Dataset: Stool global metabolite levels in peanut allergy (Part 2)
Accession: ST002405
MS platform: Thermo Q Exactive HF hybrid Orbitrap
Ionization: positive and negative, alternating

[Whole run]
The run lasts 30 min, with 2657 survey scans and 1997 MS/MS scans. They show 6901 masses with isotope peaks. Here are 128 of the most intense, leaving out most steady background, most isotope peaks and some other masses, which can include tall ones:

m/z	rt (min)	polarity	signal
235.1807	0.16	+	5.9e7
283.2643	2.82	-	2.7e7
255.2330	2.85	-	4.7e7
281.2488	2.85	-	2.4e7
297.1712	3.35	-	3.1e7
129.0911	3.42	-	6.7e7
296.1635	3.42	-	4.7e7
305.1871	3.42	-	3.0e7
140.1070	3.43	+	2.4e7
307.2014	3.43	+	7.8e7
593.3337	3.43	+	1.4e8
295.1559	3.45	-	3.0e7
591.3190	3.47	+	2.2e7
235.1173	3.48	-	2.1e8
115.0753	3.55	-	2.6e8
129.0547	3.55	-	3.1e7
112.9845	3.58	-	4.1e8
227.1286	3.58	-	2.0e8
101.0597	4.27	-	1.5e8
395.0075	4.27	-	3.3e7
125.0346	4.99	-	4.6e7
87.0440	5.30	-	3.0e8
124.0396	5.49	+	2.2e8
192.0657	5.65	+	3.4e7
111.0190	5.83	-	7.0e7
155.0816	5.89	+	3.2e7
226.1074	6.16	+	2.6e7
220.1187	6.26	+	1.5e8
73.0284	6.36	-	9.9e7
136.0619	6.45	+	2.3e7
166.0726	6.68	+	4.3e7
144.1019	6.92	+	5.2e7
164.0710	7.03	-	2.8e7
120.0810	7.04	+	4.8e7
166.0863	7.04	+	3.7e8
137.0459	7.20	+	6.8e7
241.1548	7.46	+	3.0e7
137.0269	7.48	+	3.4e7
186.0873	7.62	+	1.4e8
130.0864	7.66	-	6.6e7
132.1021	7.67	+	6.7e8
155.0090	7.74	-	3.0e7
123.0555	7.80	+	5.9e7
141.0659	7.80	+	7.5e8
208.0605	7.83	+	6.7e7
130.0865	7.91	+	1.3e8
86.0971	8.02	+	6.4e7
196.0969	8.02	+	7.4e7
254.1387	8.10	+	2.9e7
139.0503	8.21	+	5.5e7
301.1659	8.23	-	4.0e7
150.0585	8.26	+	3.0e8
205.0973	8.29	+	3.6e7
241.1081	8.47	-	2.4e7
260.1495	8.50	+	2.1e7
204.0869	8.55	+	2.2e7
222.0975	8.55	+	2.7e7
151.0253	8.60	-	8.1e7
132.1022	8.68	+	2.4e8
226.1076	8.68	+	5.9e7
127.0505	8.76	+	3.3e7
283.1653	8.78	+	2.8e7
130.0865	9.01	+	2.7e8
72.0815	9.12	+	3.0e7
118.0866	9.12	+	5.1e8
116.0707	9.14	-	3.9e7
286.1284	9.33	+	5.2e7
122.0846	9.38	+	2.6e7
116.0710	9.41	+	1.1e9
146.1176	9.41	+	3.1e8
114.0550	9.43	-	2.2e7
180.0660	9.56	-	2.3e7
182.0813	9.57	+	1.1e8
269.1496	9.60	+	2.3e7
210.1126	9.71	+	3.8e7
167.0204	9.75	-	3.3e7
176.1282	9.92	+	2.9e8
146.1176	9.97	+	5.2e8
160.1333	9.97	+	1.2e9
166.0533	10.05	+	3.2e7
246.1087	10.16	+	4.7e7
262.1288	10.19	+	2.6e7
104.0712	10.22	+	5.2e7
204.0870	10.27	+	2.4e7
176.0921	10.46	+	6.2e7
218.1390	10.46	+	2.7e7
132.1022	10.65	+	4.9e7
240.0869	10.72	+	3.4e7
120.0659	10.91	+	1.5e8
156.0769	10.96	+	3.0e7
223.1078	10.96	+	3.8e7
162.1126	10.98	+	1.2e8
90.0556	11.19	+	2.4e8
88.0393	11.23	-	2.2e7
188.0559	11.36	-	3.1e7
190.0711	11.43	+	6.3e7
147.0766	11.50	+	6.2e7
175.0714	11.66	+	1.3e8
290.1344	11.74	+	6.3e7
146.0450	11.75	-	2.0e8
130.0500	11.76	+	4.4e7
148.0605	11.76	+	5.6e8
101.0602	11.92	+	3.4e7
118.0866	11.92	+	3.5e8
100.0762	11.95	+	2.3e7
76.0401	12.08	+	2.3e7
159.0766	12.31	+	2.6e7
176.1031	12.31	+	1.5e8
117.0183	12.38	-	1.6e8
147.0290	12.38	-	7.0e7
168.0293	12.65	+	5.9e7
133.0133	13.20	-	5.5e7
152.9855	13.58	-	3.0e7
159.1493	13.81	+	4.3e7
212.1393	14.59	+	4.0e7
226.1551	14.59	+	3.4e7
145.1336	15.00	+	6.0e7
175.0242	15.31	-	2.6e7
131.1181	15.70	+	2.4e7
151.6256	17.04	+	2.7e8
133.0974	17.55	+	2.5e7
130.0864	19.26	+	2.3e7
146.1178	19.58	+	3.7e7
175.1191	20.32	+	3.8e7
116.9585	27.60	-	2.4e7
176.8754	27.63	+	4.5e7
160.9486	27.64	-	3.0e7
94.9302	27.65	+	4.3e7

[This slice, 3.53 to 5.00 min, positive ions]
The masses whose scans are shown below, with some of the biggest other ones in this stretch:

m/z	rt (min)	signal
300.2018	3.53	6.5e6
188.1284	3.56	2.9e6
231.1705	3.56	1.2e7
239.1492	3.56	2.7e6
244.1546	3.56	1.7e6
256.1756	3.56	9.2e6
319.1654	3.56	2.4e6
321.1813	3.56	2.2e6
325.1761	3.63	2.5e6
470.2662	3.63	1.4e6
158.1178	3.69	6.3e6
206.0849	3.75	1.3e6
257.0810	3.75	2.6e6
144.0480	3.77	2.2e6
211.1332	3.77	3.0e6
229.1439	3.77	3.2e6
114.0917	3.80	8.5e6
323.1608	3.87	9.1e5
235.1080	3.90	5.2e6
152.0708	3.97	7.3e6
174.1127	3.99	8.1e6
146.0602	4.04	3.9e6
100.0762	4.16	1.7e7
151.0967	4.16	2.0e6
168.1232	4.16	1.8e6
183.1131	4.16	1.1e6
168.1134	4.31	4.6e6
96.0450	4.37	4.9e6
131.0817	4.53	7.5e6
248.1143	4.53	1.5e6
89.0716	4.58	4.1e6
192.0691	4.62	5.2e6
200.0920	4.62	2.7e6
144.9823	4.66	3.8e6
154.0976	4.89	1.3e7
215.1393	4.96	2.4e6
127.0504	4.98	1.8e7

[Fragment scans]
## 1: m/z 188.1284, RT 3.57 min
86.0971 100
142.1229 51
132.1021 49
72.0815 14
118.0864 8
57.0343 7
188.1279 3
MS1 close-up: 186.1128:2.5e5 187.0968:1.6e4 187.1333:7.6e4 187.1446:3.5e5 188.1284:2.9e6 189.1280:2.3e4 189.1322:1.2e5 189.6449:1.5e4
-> Likely formula C9H17NO3 ([M+H]+, ion C9H18NO3+). Likely class: Carboxylic acids and derivatives.
Peak assignments: 57.0343 = C3H5O+ loss of C6H13NO2 | 72.0815 = C4H10N+ loss of C5H8O3 | 86.0971 = C5H12N+ loss of C4H6O3 | 118.0864 = C5H12NO2+ loss of C4H6O | 132.1021 = C6H14NO2+ loss of C3H4O | 142.1229 = C8H16NO+ loss of CH2O2 | 188.1279 = C9H18NO3+ precursor

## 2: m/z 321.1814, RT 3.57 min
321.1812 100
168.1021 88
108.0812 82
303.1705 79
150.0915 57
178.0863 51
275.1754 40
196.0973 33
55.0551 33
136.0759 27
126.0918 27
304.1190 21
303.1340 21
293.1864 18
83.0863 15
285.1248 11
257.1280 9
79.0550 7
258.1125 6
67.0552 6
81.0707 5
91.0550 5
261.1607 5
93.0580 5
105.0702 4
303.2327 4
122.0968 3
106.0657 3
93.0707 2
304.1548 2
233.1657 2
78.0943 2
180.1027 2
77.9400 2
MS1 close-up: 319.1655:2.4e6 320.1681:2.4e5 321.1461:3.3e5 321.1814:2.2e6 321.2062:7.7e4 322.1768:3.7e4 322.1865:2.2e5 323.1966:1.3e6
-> Likely formula C17H24N2O4 ([M+H]+, ion C17H25N2O4+).
Peak assignments: 55.0551 = C4H7+ | 67.0552 = C5H7+ | 79.0550 = C6H7+ | 81.0707 = C6H9+ | 83.0863 = C6H11+ | 91.0550 = C7H7+ | 105.0702 = C8H9+ | 108.0812 = C7H10N+ | 126.0918 = C7H12NO+ loss of C10H13NO3 | 136.0759 = C8H10NO+ loss of C9H15NO3 | 150.0915 = C9H12NO+ loss of C8H13NO3 | 168.1021 = C9H14NO2+ loss of C8H11NO2 | 178.0863 = C10H12NO2+ loss of C7H13NO2 | 196.0973 = C10H14NO3+ loss of C7H11NO | 257.1280 = C15H17N2O2+ | 258.1125 = C15H16NO3+ | 261.1607 = C15H21N2O2+ loss of C2H4O2 | 275.1754 = C16H23N2O2+ loss of CH2O2 | 293.1864 = C16H25N2O3+ loss of CO | 303.1705 = C17H23N2O3+ loss of H2O | 321.1812 = C17H25N2O4+ precursor

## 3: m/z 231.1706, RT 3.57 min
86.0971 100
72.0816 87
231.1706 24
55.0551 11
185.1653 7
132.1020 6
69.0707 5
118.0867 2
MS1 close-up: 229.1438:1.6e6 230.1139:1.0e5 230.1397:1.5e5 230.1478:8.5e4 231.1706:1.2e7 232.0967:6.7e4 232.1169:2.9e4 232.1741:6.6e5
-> [M+H]+ of C11H22N2O3; a weak lead is ValylIsoleucine, CCC(C)C(NC(=O)C(N)C(C)C)C(=O)O or something close to it.
Peak assignments: 55.0551 = C4H7+ loss of C7H16N2O3 | 69.0707 = C5H9+ loss of C6H14N2O3 | 72.0816 = C4H10N+ loss of C7H13NO3 | 86.0971 = C5H12N+ loss of C6H11NO3 | 132.1020 = C6H14NO2+ loss of C5H9NO | 185.1653 = C10H21N2O+ loss of CH2O2 | 231.1706 = C11H23N2O3+ precursor

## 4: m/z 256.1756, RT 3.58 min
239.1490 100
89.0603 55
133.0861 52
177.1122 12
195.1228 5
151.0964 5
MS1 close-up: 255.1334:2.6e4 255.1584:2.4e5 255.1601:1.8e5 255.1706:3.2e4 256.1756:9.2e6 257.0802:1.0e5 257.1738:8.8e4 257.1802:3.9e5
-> pentaethylene glycol, OCCOCCOCCOCCOCCO; C10H22O6, [M+NH4]+. No standard was run.
Chance of each structure for C10H22O6 [M+NH4]+: pentaethylene glycol, OCCOCCOCCOCCOCCO (91%) | other (9%)
Peak assignments: 89.0603 = C4H9O2+ | 133.0861 = C6H13O3+ | 151.0964 = C6H15O4+ loss of C4H11NO2 | 177.1122 = C8H17O4+ | 195.1228 = C8H19O5+ loss of C2H7NO | 239.1490 = C10H23O6+ loss of NH3

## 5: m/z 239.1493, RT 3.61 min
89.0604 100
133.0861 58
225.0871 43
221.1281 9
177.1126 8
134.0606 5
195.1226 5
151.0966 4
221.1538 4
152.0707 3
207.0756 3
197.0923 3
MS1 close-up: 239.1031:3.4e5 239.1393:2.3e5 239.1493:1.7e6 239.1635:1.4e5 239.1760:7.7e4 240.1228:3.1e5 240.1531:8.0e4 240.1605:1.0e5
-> Comes out with scan 4, and the two masses fit one molecule, C10H22O6, as [M+NH4]+ there and [M+H]+ here. [M+H]+ of C10H22O6; a weak lead is pentaethylene glycol, OCCOCCOCCOCCOCCO or something close to it.
Chance of each structure for C10H22O6 [M+H]+: pentaethylene glycol, OCCOCCOCCOCCOCCO (47%) | other (53%)
Peak assignments: 89.0604 = C4H9O2+ loss of C6H14O4 | 133.0861 = C6H13O3+ loss of C4H10O3 | 151.0966 = C6H15O4+ loss of C4H8O2 | 177.1126 = C8H17O4+ loss of C2H6O2 | 195.1226 = C8H19O5+ loss of C2H4O

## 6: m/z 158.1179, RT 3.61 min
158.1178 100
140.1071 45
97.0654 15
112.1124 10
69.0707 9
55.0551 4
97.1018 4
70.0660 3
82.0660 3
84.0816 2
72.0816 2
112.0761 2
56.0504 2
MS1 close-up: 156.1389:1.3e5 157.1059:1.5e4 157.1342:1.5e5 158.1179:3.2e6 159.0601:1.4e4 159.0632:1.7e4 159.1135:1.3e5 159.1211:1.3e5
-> Likely formula C8H15NO2 ([M+H]+, ion C8H16NO2+).
Peak assignments: 55.0551 = C4H7+ loss of C4H9NO2 | 56.0504 = C3H6N+ loss of C5H10O2 | 69.0707 = C5H9+ loss of C3H7NO2 | 70.0660 = C4H8N+ loss of C4H8O2 | 72.0816 = C4H10N+ loss of C4H6O2 | 82.0660 = C5H8N+ loss of C3H8O2 | 84.0816 = C5H10N+ loss of C3H6O2 | 97.0654 = C6H9O+ loss of C2H7NO | 97.1018 = C7H13+ loss of CH3NO2 | 112.0761 = C6H10NO+ loss of C2H6O | 112.1124 = C7H14N+ loss of CH2O2 | 140.1071 = C8H14NO+ loss of H2O | 158.1178 = C8H16NO2+ precursor

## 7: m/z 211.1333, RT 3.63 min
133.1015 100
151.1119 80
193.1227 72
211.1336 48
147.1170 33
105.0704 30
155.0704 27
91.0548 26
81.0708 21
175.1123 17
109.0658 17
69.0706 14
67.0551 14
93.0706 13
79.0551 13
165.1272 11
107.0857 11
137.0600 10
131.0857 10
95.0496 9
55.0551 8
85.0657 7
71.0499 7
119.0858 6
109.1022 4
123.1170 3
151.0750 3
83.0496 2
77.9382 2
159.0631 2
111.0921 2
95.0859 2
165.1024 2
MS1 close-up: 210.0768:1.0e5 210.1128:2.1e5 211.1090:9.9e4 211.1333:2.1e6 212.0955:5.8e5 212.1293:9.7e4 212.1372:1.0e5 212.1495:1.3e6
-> Putatively Jasmonic acid (C12H18O3, [M+H]+): CCC=CCC1C(=O)CCC1CC(=O)O.
Peak assignments: 55.0551 = C4H7+ loss of C8H12O3 | 67.0551 = C5H7+ loss of C7H12O3 | 69.0706 = C5H9+ loss of C7H10O3 | 71.0499 = C4H7O+ loss of C8H12O2 | 79.0551 = C6H7+ loss of C6H12O3 | 81.0708 = C6H9+ loss of C6H10O3 | 83.0496 = C5H7O+ loss of C7H12O2 | 85.0657 = C5H9O+ loss of C7H10O2 | 91.0548 = C7H7+ loss of C5H12O3 | 93.0706 = C7H9+ loss of C5H10O3 | 95.0496 = C6H7O+ loss of C6H12O2 | 95.0859 = C7H11+ loss of C5H8O3 | 105.0704 = C8H9+ loss of C4H10O3 | 107.0857 = C8H11+ loss of C4H8O3 | 109.0658 = C7H9O+ loss of C5H10O2 | 109.1022 = C8H13+ loss of C4H6O3 | 119.0858 = C9H11+ loss of C3H8O3 | 123.1170 = C9H15+ loss of C3H4O3 | 131.0857 = C10H11+ | 133.1015 = C10H13+ loss of C2H6O3 | 137.0600 = C8H9O2+ loss of C4H10O | 147.1170 = C11H15+ loss of CH2O2 + H2O | 151.0750 = C9H11O2+ loss of C3H8O | 151.1119 = C10H15O+ loss of C2H4O2 | 155.0704 = C8H11O3+ loss of C4H8 | 165.1272 = C11H17O+ loss of CH2O2 | 175.1123 = C12H15O+ loss of 2 H2O | 193.1227 = C12H17O2+ loss of H2O | 211.1336 = C12H19O3+ precursor

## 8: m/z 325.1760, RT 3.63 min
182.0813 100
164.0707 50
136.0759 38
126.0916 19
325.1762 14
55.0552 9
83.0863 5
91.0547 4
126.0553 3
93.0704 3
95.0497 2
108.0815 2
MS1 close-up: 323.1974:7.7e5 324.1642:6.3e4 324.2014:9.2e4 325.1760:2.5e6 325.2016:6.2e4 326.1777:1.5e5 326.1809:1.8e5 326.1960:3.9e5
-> Tentative composition C16H25N2O5+. Another ion of the same compound would help confirm this.
Peak assignments: 55.0552 = C4H7+ | 83.0863 = C6H11+ | 91.0547 = C7H7+ | 126.0916 = C7H12NO+ loss of C9H13NO4 | 136.0759 = C8H10NO+ loss of C8H15NO4 | 164.0707 = C9H10NO2+ loss of C7H15NO3 | 182.0813 = C9H12NO3+ loss of C7H13NO2 | 325.1762 = C16H25N2O5+ precursor

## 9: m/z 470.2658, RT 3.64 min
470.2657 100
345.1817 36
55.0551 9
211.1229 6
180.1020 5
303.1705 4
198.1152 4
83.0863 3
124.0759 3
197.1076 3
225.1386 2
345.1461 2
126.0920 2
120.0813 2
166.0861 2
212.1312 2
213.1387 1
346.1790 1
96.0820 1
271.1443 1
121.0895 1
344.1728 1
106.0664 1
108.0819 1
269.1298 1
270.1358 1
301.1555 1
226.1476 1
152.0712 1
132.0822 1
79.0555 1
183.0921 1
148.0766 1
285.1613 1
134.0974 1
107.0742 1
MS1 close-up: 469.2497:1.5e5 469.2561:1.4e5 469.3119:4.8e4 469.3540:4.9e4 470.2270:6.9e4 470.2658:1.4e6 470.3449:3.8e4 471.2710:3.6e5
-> Fragments with one fitting formula: 126.0920 C7H12NO+, 124.0759 C7H10NO+, 120.0813 C8H10N+, 83.0863 C6H11+. Candidate ion formulas, none certain: C26H36N3O5+, score 0.41. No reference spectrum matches.

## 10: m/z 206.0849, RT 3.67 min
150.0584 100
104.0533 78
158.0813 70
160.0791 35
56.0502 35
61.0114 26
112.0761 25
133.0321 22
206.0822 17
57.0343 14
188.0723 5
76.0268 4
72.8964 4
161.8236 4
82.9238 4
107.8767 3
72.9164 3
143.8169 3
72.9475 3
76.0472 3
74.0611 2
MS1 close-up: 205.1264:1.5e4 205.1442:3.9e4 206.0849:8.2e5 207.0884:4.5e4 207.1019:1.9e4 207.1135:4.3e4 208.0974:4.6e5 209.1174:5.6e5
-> Level 2: C8H15NO3S | [M+H]+ | C(C)C(=O)NC(CCSC)C(=O)O.
Peak assignments: 56.0502 = C3H6N+ loss of C5H10O3S | 57.0343 = C3H5O+ loss of C5H11NO2S | 61.0114 = C2H5S+ loss of C6H11NO3 | 74.0611 = C3H8NO+ loss of C5H8O2S | 104.0533 = C4H10NS+ loss of C4H6O3 | 112.0761 = C6H10NO+ loss of C2H6O2S | 133.0321 = C5H9O2S+ loss of C3H7NO | 150.0584 = C5H12NO2S+ loss of C3H4O | 158.0813 = C7H12NO3+ loss of CH4S | 160.0791 = C7H14NOS+ loss of CH2O2

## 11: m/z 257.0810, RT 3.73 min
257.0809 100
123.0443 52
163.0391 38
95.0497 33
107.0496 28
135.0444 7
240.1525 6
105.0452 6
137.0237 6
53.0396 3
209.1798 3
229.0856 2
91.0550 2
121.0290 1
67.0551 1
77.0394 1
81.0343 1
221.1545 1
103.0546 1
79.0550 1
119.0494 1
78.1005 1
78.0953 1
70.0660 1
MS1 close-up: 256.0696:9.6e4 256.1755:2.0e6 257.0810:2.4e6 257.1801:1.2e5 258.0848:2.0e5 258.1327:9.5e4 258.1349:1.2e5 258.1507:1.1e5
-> C15H12O4, [M+H]+: Dihydrodaidzein or an isomer (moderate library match). O1CC(c2ccc(O)cc2)C(=O)c2ccc(O)cc21.
Peak assignments: 53.0396 = C4H5+ | 67.0551 = C5H7+ loss of C10H6O4 | 77.0394 = C6H5+ loss of C9H8O4 | 79.0550 = C6H7+ loss of C9H6O4 | 81.0343 = C5H5O+ loss of C10H8O3 | 91.0550 = C7H7+ loss of C8H6O4 | 95.0497 = C6H7O+ loss of C9H6O3 | 103.0546 = C8H7+ loss of C7H6O4 | 107.0496 = C7H7O+ loss of C8H6O3 | 119.0494 = C8H7O+ loss of C7H6O3 | 121.0290 = C7H5O2+ loss of C8H8O2 | 123.0443 = C7H7O2+ loss of C8H6O2 | 135.0444 = C8H7O2+ loss of C7H6O2 | 137.0237 = C7H5O3+ loss of C8H8O | 163.0391 = C9H7O3+ loss of C6H6O | 229.0856 = C14H13O3+ loss of CO | 257.0809 = C15H13O4+ precursor

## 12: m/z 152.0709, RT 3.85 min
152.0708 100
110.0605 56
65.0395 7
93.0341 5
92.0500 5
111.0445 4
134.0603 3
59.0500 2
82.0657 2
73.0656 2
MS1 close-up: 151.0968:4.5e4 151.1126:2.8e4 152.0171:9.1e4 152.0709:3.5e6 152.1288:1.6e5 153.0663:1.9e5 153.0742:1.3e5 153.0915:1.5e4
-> Putatively Acetaminophen (C8H9NO2, [M+H]+): CC(=O)Nc1ccc(O)cc1 Ambiguous: 2-Acetamidophenol (CC(=O)Nc1ccccc1O) fits too.
Peak assignments: 65.0395 = C5H5+ loss of C3H5NO2 | 82.0657 = C5H8N+ loss of C3H2O2 | 92.0500 = C6H6N+ loss of C2H4O2 | 93.0341 = C6H5O+ loss of C2H5NO | 110.0605 = C6H8NO+ loss of C2H2O | 111.0445 = C6H7O2+ loss of C2H3N | 134.0603 = C8H8NO+ loss of H2O | 152.0708 = C8H10NO2+ precursor

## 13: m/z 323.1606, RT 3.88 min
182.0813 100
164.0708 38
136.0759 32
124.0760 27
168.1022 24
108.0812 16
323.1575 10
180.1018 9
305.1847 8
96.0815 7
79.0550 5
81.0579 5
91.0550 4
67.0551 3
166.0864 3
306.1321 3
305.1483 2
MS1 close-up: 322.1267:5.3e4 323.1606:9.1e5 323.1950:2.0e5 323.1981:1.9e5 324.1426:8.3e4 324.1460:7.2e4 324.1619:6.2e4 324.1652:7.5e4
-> Tentative composition C16H23N2O5+.
Peak assignments: 79.0550 = C6H7+ | 96.0815 = C6H10N+ | 108.0812 = C7H10N+ | 124.0760 = C7H10NO+ loss of C9H13NO4 | 136.0759 = C8H10NO+ loss of C8H13NO4 | 164.0708 = C9H10NO2+ loss of C7H13NO3 | 168.1022 = C9H14NO2+ loss of C7H9NO3 | 180.1018 = C10H14NO2+ loss of C6H9NO3 | 182.0813 = C9H12NO3+ loss of C7H11NO2 | 323.1575 = C16H23N2O5+ precursor

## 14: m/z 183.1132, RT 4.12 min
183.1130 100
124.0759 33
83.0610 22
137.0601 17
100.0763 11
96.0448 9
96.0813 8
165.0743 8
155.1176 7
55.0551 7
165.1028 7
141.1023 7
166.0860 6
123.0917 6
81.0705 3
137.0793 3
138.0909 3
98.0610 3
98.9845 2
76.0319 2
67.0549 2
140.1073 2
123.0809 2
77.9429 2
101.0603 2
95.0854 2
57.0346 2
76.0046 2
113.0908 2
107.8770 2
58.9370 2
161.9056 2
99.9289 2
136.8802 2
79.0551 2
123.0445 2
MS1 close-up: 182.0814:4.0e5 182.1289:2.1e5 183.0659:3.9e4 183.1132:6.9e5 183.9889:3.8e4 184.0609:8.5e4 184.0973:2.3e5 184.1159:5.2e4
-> Tentative composition C9H15N2O2+.
Peak assignments: 55.0551 = C4H7+ loss of C5H8N2O2 | 67.0549 = C5H7+ loss of C4H8N2O2 | 79.0551 = C6H7+ loss of C3H8N2O2 | 81.0705 = C6H9+ loss of C3H6N2O2 | 83.0610 = C4H7N2+ loss of C5H8O2 | 95.0854 = C7H11+ loss of C2H4N2O2 | 96.0448 = C5H6NO+ loss of C4H9NO | 96.0813 = C6H10N+ loss of C3H5NO2 | 98.0610 = C5H8NO+ loss of C4H7NO | 100.0763 = C5H10NO+ loss of C4H5NO | 101.0603 = C5H9O2+ loss of C4H6N2 | 123.0445 = C7H7O2+ loss of C2H8N2 | 123.0809 = C8H11O+ loss of CH4N2O | 123.0917 = C7H11N2+ loss of C2H4O2 | 124.0759 = C7H10NO+ loss of C2H5NO | 137.0601 = C8H9O2+ loss of CH6N2 | 138.0909 = C8H12NO+ loss of CH3NO | 140.1073 = C8H14NO+ loss of HNCO | 141.1023 = C7H13N2O+ loss of C2H2O | 155.1176 = C8H15N2O+ loss of CO | 165.1028 = C9H13N2O+ loss of H2O | 166.0860 = C9H12NO2+ loss of NH3 | 183.1130 = C9H15N2O2+ precursor

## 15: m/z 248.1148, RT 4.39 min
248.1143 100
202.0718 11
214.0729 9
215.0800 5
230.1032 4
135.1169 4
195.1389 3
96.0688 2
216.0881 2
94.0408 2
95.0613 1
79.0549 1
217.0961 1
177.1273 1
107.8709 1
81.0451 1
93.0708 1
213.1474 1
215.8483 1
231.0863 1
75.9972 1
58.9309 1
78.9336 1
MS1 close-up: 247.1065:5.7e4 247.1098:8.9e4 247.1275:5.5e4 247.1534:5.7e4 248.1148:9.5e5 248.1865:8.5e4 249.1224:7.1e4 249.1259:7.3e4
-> Best formula C11H13N5O2 as [M+H]+; not identified further.
Peak assignments: 79.0549 = C6H7+ loss of C5H7N5O2 | 81.0451 = C4H5N2+ loss of C7H9N3O2 | 93.0708 = C7H9+ loss of C4H5N5O2 | 94.0408 = C4H4N3+ loss of C7H10N2O2 | 95.0613 = C5H7N2+ loss of C6H7N3O2 | 202.0718 = C9H8N5O+ loss of C2H6O | 214.0729 = C10H8N5O+ | 215.0800 = C10H9N5O+• | 216.0881 = C10H10N5O+ loss of CH4O | 230.1032 = C11H12N5O+ loss of H2O | 248.1143 = C11H14N5O2+ precursor

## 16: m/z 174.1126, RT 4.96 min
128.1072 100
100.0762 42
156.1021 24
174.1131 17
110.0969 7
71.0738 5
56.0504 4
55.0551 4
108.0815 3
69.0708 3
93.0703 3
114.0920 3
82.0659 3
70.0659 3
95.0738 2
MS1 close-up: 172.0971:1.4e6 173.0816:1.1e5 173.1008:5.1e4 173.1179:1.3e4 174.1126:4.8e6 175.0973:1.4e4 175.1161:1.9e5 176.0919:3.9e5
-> Likely formula C8H15NO3 ([M+H]+, ion C8H16NO3+).
Chance of each structure for C8H15NO3 [M+H]+: 3-methyl-2-(2-oxopropylamino)butanoic acid, CC(=O)CNC(C(=O)O)C(C)C (44%) | 2,6,6-trimethylmorpholine-3-carboxylic acid, CC1OC(C)(C)CNC1C(=O)O (7%) | CC(C=O)NC(C(=O)O)C(C)C (5%) | other (44%)
Peak assignments: 56.0504 = C3H6N+ loss of C5H10O3 | 100.0762 = C5H10NO+ loss of C3H6O2 | 110.0969 = C7H12N+ loss of CH2O2 + H2O | 128.1072 = C7H14NO+ loss of CH2O2 | 156.1021 = C8H14NO2+ loss of H2O | 174.1131 = C8H16NO3+ precursor

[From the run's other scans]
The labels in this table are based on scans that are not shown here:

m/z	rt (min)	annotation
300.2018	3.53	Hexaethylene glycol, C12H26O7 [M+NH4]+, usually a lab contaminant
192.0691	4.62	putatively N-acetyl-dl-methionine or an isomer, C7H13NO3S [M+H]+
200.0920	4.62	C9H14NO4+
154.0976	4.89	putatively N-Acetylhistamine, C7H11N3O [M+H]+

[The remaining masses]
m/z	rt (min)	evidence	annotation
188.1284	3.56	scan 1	probably C9H17NO3 [M+H]+
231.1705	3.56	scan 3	tentatively ValylIsoleucine or an isomer, C11H22N2O3 [M+H]+
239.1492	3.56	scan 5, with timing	probably [M+H]+ of the molecule that gives 256.1756 (pentaethylene glycol), usually a lab contaminant
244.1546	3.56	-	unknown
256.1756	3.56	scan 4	pentaethylene glycol, C10H22O6 [M+NH4]+, usually a lab contaminant
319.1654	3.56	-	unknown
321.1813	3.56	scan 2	probably C17H24N2O4 [M+H]+
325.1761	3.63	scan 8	tentatively C16H25N2O5+
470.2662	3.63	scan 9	unknown
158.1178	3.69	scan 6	probably C8H15NO2 [M+H]+
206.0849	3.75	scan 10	putatively CCC(=O)NC(CCSC)C(=O)O, C8H15NO3S [M+H]+
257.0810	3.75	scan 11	tentatively Dihydrodaidzein or an isomer, C15H12O4 [M+H]+
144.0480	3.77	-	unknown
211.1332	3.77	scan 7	putatively Jasmonic acid, C12H18O3 [M+H]+
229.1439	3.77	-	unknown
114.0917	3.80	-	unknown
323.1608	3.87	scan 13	tentatively C16H23N2O5+
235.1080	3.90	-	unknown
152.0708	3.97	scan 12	putatively Acetaminophen or an isomer, C8H9NO2 [M+H]+
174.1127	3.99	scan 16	probably C8H15NO3 [M+H]+
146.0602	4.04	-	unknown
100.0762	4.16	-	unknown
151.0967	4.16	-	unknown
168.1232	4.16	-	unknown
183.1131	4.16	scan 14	tentatively C9H15N2O2+
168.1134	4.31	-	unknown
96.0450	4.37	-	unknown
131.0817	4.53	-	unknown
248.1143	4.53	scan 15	probably C11H13N5O2 [M+H]+
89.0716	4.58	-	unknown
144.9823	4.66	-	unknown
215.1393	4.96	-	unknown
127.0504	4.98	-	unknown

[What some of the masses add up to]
- At 3.56 min, 2 masses probably come from one molecule, pentaethylene glycol (C10H22O6), usually a lab contaminant: 256.1756 [M+NH4]+ and 239.1492 [M+H]+.